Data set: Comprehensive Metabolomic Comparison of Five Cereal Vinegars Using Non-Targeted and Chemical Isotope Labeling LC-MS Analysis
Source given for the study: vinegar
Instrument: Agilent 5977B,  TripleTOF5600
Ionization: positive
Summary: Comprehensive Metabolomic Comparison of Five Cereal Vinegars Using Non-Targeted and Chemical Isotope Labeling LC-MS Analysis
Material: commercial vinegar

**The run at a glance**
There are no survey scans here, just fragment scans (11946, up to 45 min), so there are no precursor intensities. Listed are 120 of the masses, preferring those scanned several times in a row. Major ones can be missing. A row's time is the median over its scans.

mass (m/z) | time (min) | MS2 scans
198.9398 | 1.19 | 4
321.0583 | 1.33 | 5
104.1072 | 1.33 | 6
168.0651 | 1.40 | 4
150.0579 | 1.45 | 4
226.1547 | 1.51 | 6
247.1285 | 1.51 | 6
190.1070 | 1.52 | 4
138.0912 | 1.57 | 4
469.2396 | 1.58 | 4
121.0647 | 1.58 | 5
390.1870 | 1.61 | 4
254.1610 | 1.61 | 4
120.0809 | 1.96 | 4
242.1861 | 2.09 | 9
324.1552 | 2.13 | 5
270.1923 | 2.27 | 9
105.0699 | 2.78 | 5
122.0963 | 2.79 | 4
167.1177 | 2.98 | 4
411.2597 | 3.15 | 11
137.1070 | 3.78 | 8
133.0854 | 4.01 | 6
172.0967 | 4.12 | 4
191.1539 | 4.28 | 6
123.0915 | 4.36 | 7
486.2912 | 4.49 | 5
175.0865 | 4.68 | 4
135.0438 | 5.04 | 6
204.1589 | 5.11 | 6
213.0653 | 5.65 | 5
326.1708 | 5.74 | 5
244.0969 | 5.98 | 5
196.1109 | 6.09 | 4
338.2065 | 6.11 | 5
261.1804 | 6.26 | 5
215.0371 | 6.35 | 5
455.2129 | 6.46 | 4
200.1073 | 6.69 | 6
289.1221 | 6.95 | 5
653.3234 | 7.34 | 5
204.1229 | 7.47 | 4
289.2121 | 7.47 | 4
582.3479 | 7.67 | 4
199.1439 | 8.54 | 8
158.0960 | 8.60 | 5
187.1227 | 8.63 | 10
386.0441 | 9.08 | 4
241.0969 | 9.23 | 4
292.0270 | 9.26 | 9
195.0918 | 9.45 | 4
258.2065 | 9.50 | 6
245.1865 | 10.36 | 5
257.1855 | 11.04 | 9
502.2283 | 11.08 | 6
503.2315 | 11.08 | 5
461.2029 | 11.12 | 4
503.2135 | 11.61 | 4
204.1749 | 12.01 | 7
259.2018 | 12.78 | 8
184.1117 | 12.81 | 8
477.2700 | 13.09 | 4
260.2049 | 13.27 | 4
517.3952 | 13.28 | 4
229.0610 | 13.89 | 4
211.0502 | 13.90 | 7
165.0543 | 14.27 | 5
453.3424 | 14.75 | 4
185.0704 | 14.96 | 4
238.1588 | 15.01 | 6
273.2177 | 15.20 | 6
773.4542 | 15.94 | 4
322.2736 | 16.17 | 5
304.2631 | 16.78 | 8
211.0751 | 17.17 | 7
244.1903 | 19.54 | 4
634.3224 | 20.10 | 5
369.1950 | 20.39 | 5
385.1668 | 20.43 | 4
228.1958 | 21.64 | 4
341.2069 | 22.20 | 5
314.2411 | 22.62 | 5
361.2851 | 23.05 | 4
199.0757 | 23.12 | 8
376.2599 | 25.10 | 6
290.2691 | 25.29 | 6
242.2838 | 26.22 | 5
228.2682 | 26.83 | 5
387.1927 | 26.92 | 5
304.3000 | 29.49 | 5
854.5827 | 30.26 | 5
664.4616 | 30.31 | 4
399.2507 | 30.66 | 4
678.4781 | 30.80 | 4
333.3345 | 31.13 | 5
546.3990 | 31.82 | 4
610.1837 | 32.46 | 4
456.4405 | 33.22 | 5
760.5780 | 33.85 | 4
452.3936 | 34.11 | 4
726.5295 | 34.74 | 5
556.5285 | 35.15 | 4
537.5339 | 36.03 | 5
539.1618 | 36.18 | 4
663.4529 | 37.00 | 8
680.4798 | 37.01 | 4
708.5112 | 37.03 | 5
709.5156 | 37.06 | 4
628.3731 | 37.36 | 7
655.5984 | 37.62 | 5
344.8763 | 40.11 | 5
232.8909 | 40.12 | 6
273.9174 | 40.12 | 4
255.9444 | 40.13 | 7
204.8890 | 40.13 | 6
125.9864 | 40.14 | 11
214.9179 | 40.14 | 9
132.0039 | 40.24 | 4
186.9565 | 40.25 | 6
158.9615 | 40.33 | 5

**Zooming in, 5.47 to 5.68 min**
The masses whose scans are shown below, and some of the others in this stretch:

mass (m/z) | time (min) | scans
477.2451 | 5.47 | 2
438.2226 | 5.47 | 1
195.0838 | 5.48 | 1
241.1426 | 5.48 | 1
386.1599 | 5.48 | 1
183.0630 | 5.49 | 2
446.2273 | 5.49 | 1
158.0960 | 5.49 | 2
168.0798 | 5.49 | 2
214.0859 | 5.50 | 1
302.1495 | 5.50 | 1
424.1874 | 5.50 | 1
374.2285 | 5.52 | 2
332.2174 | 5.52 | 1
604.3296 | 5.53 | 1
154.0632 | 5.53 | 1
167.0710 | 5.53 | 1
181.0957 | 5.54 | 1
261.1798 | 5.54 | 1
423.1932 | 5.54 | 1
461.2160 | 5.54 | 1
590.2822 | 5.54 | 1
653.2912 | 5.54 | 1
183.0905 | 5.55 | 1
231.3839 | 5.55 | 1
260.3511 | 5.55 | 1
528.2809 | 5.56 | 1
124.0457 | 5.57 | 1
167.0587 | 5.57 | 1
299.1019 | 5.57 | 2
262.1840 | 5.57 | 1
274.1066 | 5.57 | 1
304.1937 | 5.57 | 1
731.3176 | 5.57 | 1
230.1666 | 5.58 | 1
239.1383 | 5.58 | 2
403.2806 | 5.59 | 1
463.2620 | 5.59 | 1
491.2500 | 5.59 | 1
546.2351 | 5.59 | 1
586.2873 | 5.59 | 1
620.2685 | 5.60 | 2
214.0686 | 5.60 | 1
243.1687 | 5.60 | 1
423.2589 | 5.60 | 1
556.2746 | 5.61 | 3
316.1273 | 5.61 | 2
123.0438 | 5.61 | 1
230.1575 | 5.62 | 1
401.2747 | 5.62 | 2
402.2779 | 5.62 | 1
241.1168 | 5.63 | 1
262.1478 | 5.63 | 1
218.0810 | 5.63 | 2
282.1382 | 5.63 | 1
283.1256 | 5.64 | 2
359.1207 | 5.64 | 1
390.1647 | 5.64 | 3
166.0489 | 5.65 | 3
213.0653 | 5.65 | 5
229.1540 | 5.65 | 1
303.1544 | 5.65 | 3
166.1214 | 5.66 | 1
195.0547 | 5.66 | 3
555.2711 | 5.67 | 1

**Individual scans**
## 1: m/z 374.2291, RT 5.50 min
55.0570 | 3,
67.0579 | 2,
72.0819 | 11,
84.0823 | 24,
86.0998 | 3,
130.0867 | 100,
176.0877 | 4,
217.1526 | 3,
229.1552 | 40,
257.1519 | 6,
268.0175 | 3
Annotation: Ion C17H32N3O6+, likely [M+H]+ of C17H31N3O6; structure open.
Peaks:
72.0819 = C4H10N+
130.0867 = C6H12NO2+
229.1552 = C11H21N2O3+
257.1519 = C12H21N2O4+
Structure candidates for C17H31N3O6 [M+H]+, most likely first:
COC(=O)NC(C(=O)NC(C(=O)NC(C(=O)O)C(C)C)C(C)C)C(C)C 0.39
other 0.61

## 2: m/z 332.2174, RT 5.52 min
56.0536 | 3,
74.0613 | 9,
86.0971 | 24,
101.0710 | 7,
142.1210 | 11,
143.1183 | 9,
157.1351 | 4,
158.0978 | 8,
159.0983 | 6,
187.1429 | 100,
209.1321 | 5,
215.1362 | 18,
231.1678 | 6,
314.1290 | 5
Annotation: Tentative composition C15H30N3O5+. The call may need more than this one scan.

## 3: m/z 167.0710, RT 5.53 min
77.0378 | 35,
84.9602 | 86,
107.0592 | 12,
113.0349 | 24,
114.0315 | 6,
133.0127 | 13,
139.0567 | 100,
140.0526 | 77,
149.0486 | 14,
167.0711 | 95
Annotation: Tentative composition C9H11O3+. May be an in-source fragment.

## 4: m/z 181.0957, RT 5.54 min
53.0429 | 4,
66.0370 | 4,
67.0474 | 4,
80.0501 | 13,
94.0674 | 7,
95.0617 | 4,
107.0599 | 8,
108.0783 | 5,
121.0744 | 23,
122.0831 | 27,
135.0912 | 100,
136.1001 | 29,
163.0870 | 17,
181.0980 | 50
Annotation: Ion formula C9H13N2O2+; adduct and structure open. Likely class: Diazines.
Peaks:
80.0501 = C5H6N+
107.0599 = C6H7N2+ loss of C3H6O2
122.0831 = C7H10N2+•
135.0912 = C8H11N2+ loss of CH2O2
136.1001 = C8H12N2+•
163.0870 = C9H11N2O+ loss of H2O
181.0980 = C9H13N2O2+ (precursor)

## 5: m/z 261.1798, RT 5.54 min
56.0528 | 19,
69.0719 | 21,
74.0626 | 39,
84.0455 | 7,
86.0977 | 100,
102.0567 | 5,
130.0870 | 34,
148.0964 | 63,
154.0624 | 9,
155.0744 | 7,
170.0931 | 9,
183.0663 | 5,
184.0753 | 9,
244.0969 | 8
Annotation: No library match. Formula: undetermined. Small ions: 148.0964 C6H14NO3+.

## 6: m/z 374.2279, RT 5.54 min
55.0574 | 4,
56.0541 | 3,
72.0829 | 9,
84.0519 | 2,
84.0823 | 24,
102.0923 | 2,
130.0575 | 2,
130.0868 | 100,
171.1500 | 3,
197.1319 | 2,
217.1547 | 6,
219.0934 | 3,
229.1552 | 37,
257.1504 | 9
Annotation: Ion C17H32N3O6+, likely [M+H]+ of C17H31N3O6; structure open.
Peaks:
130.0868 = C6H12NO2+
217.1547 = C10H21N2O3+
229.1552 = C11H21N2O3+
257.1504 = C12H21N2O4+
Structure candidates for C17H31N3O6 [M+H]+, most likely first:
COC(=O)NC(C(=O)NC(C(=O)NC(C(=O)O)C(C)C)C(C)C)C(C)C 0.39
other 0.61

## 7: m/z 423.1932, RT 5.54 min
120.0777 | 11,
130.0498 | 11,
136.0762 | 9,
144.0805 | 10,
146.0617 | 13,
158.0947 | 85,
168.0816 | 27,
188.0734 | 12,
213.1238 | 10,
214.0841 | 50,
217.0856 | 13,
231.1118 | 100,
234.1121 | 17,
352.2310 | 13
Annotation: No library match. Formula: undetermined. Small ions: 144.0805 C10H10N+, 130.0498 C5H8NO3+.

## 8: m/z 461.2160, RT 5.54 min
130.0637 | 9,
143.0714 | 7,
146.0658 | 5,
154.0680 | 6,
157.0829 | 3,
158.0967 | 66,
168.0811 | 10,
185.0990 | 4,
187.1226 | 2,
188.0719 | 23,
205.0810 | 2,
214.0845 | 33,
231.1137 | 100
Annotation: Ion formula C26H29N4O4+; adduct and structure open.
Peaks:
143.0714 = C7H11O3+
158.0967 = C11H12N+
168.0811 = C12H10N+
188.0719 = C11H10NO2+
214.0845 = C11H10N4O+•
231.1137 = C13H15N2O2+

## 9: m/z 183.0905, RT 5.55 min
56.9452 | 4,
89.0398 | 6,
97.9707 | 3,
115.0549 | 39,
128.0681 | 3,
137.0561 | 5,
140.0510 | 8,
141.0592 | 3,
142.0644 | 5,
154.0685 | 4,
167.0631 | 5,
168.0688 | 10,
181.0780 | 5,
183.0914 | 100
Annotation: [M+H]+ of C12H10N2; best candidate, uncertain: Harman, Cc1nccc2c1[nH]c1ccccc12. This scan alone may not settle the call.
Peaks:
89.0398 = C7H5+ loss of C5H6N2
115.0549 = C9H7+ loss of C3H4N2
140.0510 = C10H6N+ loss of C2H5N
142.0644 = C10H8N+ loss of C2H3N
168.0688 = C11H8N2+•
183.0914 = C12H11N2+ (precursor)
Structure candidates for C12H10N2 [M+H]+, most likely first:
Harman, Cc1nccc2c1[nH]c1ccccc12 0.52
Marinoquinoline J, Cn1cc2nccc-2c2ccccc21 0.04
Cc1[nH]ccc2c3ccccc3nc1-2 (in silico) 0.04
other 0.40

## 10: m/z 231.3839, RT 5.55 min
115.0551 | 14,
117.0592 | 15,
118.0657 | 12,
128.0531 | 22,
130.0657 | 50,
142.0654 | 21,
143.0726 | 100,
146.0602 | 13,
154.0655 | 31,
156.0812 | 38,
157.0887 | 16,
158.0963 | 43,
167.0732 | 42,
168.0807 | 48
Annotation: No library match. Formula: undetermined.

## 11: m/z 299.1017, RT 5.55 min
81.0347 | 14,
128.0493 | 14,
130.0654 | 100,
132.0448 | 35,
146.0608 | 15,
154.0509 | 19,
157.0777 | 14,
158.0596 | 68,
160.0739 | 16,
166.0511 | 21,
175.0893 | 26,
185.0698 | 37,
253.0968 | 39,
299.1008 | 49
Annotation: Ion formula C16H15N2O4+; adduct and structure open.
Peaks:
81.0347 = C5H5O+
128.0493 = C9H6N+
130.0654 = C9H8N+
132.0448 = C8H6NO+
146.0608 = C9H8NO+
154.0509 = C7H8NO3+
158.0596 = C10H8NO+
166.0511 = C8H8NO3+
185.0698 = C8H11NO4+•
253.0968 = C15H13N2O2+ loss of CH2O2
299.1008 = C16H15N2O4+ (precursor)

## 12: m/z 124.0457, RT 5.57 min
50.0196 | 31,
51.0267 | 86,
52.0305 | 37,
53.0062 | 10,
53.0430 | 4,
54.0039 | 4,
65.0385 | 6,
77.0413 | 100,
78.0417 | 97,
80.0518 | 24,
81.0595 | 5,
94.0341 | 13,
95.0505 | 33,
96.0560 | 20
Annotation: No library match. Formula: undetermined. Mass differences fit CH2O2 to 78.0417.

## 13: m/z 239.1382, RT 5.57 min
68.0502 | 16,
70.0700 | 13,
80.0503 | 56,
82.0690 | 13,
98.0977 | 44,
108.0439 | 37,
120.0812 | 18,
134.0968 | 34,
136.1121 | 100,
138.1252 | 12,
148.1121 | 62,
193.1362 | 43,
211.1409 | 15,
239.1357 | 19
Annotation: Ion C12H19N2O3+, likely [M+H]+ of C12H18N2O3; structure open.
Peaks:
68.0502 = C4H6N+
80.0503 = C5H6N+
98.0977 = C6H12N+
108.0439 = C6H6NO+
120.0812 = C8H10N+
134.0968 = C9H12N+
136.1121 = C9H14N+
148.1121 = C10H14N+ loss of C2H5NO3

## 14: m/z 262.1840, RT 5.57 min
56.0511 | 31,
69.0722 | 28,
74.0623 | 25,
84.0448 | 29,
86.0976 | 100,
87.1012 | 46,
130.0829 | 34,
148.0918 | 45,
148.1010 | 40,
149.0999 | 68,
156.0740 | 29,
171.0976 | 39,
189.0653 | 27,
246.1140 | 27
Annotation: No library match. Formula: undetermined. Small ions: 86.0976 C5H12N+. Often a marker: 86.0976 (leucine or isoleucine immonium); isomers are possible.

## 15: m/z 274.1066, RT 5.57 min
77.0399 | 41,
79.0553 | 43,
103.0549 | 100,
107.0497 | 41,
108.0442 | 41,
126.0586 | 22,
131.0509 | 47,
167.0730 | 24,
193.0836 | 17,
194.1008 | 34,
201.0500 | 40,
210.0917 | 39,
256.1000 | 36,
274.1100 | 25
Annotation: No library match. Formula: undetermined. Mass differences fit CH2O2 + H2O to 210.0917. Small ions: 103.0549 C8H7+, 79.0553 C6H7+.

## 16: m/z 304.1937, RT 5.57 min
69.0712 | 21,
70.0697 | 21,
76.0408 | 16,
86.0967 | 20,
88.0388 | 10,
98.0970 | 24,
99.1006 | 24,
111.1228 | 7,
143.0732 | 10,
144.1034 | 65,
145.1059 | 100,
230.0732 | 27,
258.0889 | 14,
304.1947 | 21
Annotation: Tentative composition C14H27N2O5+. What was isolated is the M+1 isotope of that ion.

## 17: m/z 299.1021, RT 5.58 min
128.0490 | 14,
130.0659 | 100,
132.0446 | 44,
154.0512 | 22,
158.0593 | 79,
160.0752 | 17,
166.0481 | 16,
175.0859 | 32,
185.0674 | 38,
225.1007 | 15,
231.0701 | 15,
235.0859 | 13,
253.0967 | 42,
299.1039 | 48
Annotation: Ion formula C16H15N2O4+; adduct and structure open.
Peaks:
128.0490 = C9H6N+
130.0659 = C9H8N+
132.0446 = C8H6NO+
154.0512 = C7H8NO3+
158.0593 = C10H8NO+
160.0752 = C10H10NO+
175.0859 = C10H11N2O+
185.0674 = C8H11NO4+•
235.0859 = C15H11N2O+ loss of CH2O2 + H2O
253.0967 = C15H13N2O2+ loss of CH2O2
299.1039 = C16H15N2O4+ (precursor)

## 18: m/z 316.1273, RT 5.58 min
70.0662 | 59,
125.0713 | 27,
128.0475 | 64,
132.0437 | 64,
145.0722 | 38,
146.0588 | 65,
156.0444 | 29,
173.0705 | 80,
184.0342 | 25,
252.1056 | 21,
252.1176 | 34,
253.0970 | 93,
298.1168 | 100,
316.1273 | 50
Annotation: Ion C16H18N3O4+, likely [M+H]+ of C16H17N3O4; structure open.
Peaks:
70.0662 = C4H8N+
125.0713 = C6H9N2O+
132.0437 = C8H6NO+
156.0444 = C10H6NO+
173.0705 = C10H9N2O+
253.0970 = C15H13N2O2+ loss of CH5NO2
316.1273 = C16H18N3O4+ (precursor)
Structure candidates for C16H17N3O4 [M+H]+, most likely first:
Asperochramide D, O=C1NC(CC2(O)C(=O)Nc3ccccc32)C(=O)N2CCCC12 0.23
O=C1C2CC3(O)c4cccc(O)c4NC3N2C(=O)C2CCCN12 (in silico) 0.03
other 0.74

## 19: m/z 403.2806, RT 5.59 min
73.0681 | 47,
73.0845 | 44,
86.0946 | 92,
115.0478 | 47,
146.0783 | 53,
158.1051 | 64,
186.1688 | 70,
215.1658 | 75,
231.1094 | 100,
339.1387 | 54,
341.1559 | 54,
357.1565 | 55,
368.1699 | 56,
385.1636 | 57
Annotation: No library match. Formula: undetermined.

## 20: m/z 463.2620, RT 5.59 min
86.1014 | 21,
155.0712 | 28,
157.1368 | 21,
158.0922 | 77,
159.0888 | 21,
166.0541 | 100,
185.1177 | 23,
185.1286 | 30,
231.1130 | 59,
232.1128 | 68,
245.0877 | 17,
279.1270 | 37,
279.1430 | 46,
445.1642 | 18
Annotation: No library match. Formula: undetermined. Small ions: 158.0922 C6H12N3O2+, 155.0712 C8H11O3+.

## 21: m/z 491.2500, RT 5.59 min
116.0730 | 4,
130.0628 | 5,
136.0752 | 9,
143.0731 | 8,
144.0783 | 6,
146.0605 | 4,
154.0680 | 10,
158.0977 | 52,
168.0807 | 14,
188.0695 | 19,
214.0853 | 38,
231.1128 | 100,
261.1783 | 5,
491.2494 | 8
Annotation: Tentative composition C24H35N4O7+. The call may need more than this one scan.
Peaks:
136.0752 = C8H10NO+
146.0605 = C9H8NO+
158.0977 = C11H12N+
168.0807 = C12H10N+
231.1128 = C13H15N2O2+
491.2494 = C24H35N4O7+ (precursor)
Structure candidates for C24H34N4O7 [M+H]+, most likely first:
CCC(C)C(NC(=O)C(N)CC(=O)O)C(=O)N1CCCC1C(=O)NC(Cc1ccccc1)C(=O)O 0.12
other 0.88

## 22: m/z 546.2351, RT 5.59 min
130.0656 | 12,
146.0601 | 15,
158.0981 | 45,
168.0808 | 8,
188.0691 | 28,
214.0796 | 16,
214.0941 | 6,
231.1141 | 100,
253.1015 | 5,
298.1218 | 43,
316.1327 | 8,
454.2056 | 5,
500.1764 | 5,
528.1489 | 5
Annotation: Ion C29H32N5O6+, likely [M+H]+ of C29H31N5O6; structure open. Likely class: Carboxylic acids and derivatives.
Peaks:
130.0656 = C9H8N+
146.0601 = C9H8NO+
168.0808 = C12H10N+
214.0941 = C7H12N5O3+
231.1141 = C13H15N2O2+
253.1015 = C20H13+

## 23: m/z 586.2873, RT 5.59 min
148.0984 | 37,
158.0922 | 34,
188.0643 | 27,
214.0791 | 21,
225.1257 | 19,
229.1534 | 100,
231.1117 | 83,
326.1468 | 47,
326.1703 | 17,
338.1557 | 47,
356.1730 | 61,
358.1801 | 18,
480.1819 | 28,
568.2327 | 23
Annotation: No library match. Formula: undetermined. Small ions: 158.0922 C6H12N3O2+.

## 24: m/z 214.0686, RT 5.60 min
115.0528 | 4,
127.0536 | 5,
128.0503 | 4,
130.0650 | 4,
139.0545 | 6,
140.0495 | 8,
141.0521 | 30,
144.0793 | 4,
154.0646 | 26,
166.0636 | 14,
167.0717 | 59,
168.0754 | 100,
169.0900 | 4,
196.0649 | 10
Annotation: Ion formula C12H9N2O2+; adduct and structure open. What was isolated is the M+1 isotope of that ion.

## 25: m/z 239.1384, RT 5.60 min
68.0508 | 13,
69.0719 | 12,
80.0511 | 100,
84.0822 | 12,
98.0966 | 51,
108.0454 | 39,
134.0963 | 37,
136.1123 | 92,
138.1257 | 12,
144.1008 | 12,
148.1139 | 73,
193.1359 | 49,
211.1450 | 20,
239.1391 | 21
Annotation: Tentative composition C12H19N2O3+. This scan alone may not settle the call.

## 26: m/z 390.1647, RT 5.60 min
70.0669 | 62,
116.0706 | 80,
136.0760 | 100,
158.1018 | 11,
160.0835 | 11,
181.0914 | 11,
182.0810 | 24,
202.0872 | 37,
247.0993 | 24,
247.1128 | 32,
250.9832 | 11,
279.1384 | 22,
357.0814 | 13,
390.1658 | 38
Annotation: [M+H]+ of C19H23N3O6; a weak lead is O=C1CCC(C(=O)NC(Cc2ccc(O)cc2)C(=O)N2CCCC2C(=O)O)N1 or something close to it.
Peaks:
116.0706 = C5H10NO2+
136.0760 = C8H10NO+
182.0810 = C9H12NO3+
202.0872 = C12H12NO2+
247.0993 = C17H13NO+•
247.1128 = C18H15O+
279.1384 = C17H17N3O+•
390.1658 = C19H24N3O6+ (precursor)
Structure candidates, most likely first:
O=C1CCC(C(=O)NC(Cc2ccc(O)cc2)C(=O)N2CCCC2C(=O)O)N1 as [M+H]+ 0.37
Glu-Tyr-Pro, NC(CCC(=O)O)C(=O)NC(Cc1ccc(O)cc1)C(=O)N1CCCC1C(=O)O as [M+H-H2O]+ 0.22
other 0.41

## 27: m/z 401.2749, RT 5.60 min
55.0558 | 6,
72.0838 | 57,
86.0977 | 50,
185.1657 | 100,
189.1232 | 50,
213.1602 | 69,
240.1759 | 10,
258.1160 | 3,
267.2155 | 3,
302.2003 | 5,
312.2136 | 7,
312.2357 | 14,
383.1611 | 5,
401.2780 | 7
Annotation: Ion C19H37N4O5+, likely [M+H]+ of C19H36N4O5; structure open. Likely class: Polypeptides.
Peaks:
86.0977 = C5H12N+
185.1657 = C10H21N2O+
189.1232 = C8H17N2O3+
213.1602 = C11H21N2O2+
240.1759 = C17H22N+
401.2780 = C19H37N4O5+ (precursor)

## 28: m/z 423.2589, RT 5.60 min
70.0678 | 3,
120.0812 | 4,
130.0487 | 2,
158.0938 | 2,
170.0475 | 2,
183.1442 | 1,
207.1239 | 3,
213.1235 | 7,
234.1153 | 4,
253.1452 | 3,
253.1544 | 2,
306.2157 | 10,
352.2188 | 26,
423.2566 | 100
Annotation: Ion formula C19H36N4NaO5+; adduct and structure open. Another ion of the same compound would help confirm this.

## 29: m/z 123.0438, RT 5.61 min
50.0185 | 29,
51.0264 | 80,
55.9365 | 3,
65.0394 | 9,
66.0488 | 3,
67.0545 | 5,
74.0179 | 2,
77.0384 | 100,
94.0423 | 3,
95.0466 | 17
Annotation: Ion formula C7H7O2+; adduct and structure open.

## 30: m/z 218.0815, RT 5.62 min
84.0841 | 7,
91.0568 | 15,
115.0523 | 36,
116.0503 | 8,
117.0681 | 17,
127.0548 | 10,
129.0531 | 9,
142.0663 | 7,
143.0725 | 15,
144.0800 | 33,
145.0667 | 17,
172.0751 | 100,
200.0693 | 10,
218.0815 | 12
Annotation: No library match. Formula: undetermined. Small ions: 142.0663 C10H8N+, 127.0548 C10H7+, 116.0503 C8H6N+.

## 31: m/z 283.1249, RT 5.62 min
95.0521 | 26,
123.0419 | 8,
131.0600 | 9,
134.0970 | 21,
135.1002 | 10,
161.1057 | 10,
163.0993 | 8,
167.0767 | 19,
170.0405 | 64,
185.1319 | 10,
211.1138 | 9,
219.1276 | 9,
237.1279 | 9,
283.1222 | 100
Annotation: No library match. Formula: undetermined. Small ions: 134.0970 C9H12N+.

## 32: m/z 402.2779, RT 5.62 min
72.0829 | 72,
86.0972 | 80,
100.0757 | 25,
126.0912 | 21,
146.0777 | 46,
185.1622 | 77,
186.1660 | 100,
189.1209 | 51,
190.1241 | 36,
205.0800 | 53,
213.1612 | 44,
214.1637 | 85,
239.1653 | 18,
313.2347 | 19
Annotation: Tentative composition C19H37N4O5+. What was isolated is the M+1 isotope of that ion.

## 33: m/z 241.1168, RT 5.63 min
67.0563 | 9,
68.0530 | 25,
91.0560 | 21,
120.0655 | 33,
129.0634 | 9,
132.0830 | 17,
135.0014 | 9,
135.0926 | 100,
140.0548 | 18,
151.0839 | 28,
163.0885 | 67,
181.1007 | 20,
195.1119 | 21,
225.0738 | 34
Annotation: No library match. Formula: undetermined. Mass differences fit CH2O2 to 195.1119. Small ions: 120.0655 C4H10NO3+.

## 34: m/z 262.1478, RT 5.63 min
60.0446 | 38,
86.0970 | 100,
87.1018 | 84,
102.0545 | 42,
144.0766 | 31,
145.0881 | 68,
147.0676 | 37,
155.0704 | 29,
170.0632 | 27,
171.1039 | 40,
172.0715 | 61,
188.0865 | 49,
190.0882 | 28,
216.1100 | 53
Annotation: Tentative composition C11H21N2O5+. What was isolated is the M+1 isotope of that ion.

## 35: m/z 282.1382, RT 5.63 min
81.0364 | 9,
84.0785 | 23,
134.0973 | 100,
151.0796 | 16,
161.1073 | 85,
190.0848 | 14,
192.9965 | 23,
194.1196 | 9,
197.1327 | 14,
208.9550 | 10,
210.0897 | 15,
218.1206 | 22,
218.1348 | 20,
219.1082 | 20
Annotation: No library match. Formula: undetermined. Small ions: 161.1073 C10H13N2+, 134.0973 C9H12N+.

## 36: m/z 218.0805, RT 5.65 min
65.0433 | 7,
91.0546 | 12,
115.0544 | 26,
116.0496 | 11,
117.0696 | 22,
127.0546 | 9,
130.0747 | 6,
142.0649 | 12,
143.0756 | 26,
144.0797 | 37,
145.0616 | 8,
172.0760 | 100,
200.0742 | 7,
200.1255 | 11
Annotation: Ion C12H12NO3+, likely [M+H]+ of C12H11NO3; structure open.
Peaks:
91.0546 = C7H7+
115.0544 = C9H7+
116.0496 = C8H6N+
117.0696 = C9H9+
127.0546 = C10H7+ loss of C2H5NO3
142.0649 = C10H8N+ loss of C2H4O3
172.0760 = C11H10NO+ loss of CH2O2
Structure candidates for C12H11NO3 [M+H]+, most likely first:
5,8-dimethyl-4-oxo-1H-quinoline-2-carboxylic acid, Cc1ccc(C)c2c(=O)cc(C(=O)O)[nH]c12 0.07
6,8-dimethyl-4-oxo-1H-quinoline-2-carboxylic acid, Cc1cc(C)c2[nH]c(C(=O)O)cc(=O)c2c1 0.04
other 0.89

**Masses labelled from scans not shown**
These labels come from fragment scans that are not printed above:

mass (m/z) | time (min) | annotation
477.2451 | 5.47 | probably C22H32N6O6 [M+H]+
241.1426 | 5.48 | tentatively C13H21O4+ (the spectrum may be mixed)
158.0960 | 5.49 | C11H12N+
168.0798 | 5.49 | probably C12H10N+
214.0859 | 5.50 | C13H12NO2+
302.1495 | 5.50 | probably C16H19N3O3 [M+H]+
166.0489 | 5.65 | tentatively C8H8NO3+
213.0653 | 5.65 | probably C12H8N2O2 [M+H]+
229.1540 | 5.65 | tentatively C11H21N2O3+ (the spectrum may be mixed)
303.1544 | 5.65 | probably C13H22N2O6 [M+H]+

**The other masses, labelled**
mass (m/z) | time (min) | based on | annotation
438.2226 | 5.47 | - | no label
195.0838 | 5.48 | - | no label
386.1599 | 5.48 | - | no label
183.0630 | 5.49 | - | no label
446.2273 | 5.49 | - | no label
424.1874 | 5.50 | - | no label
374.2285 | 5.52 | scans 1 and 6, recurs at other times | probably C17H31N3O6 [M+H]+ (perhaps background, or a peak's tail)
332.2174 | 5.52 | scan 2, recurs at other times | tentatively C15H30N3O5+ (perhaps background, or a peak's tail)
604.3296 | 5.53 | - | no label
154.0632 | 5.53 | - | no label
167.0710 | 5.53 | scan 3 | tentatively C9H11O3+
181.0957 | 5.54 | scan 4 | C9H13N2O2+
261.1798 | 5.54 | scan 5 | no label
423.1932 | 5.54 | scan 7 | no label
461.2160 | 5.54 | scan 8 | C26H29N4O4+
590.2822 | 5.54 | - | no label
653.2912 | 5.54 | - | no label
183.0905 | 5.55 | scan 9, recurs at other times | tentatively Harman, C12H10N2 [M+H]+ (perhaps background, or a peak's tail)
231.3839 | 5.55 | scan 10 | no label
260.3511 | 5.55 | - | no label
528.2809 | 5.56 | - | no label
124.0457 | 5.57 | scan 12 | no label
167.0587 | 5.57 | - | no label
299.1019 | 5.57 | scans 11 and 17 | C16H15N2O4+
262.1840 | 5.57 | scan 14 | no label
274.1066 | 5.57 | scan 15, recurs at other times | no label (perhaps background, or a peak's tail)
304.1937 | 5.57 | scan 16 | perhaps an isotope peak of C14H27N2O5+
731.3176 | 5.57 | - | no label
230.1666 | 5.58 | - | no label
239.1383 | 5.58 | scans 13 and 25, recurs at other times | probably C12H18N2O3 [M+H]+ (perhaps background, or a peak's tail)
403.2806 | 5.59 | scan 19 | no label
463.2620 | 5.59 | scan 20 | no label
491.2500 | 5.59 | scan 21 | tentatively C24H35N4O7+
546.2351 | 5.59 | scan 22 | probably C29H31N5O6 [M+H]+
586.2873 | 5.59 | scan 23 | no label
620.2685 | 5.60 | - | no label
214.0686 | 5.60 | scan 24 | perhaps an isotope peak of C12H9N2O2+
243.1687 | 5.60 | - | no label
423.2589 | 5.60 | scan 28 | probably C19H36N4NaO5+
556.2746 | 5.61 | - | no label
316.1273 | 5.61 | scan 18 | probably C16H17N3O4 [M+H]+
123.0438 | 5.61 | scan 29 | probably C7H7O2+
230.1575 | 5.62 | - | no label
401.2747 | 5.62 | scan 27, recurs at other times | probably C19H36N4O5 [M+H]+ (perhaps background, or a peak's tail)
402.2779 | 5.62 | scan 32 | perhaps an isotope peak of C19H37N4O5+
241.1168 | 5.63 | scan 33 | no label
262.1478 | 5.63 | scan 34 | perhaps an isotope peak of C11H21N2O5+
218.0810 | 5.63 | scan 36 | probably C12H11NO3 [M+H]+
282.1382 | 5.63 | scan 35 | no label
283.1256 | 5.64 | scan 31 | no label
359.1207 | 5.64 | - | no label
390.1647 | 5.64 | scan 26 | tentatively O=C1CCC(C(=O)NC(Cc2ccc(O)cc2)C(=O)N2CCCC2C(=O)O)N1 or an isomer, C19H23N3O6 [M+H]+
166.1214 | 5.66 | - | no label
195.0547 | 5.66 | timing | probably [M+H-H2O]+ of the molecule that gives 213.0653 (C12H8N2O2)
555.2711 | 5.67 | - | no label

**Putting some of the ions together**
- At 5.65 min, 2 masses probably come from one molecule, C12H8N2O2: 213.0653 [M+H]+ and 195.0547 [M+H-H2O]+.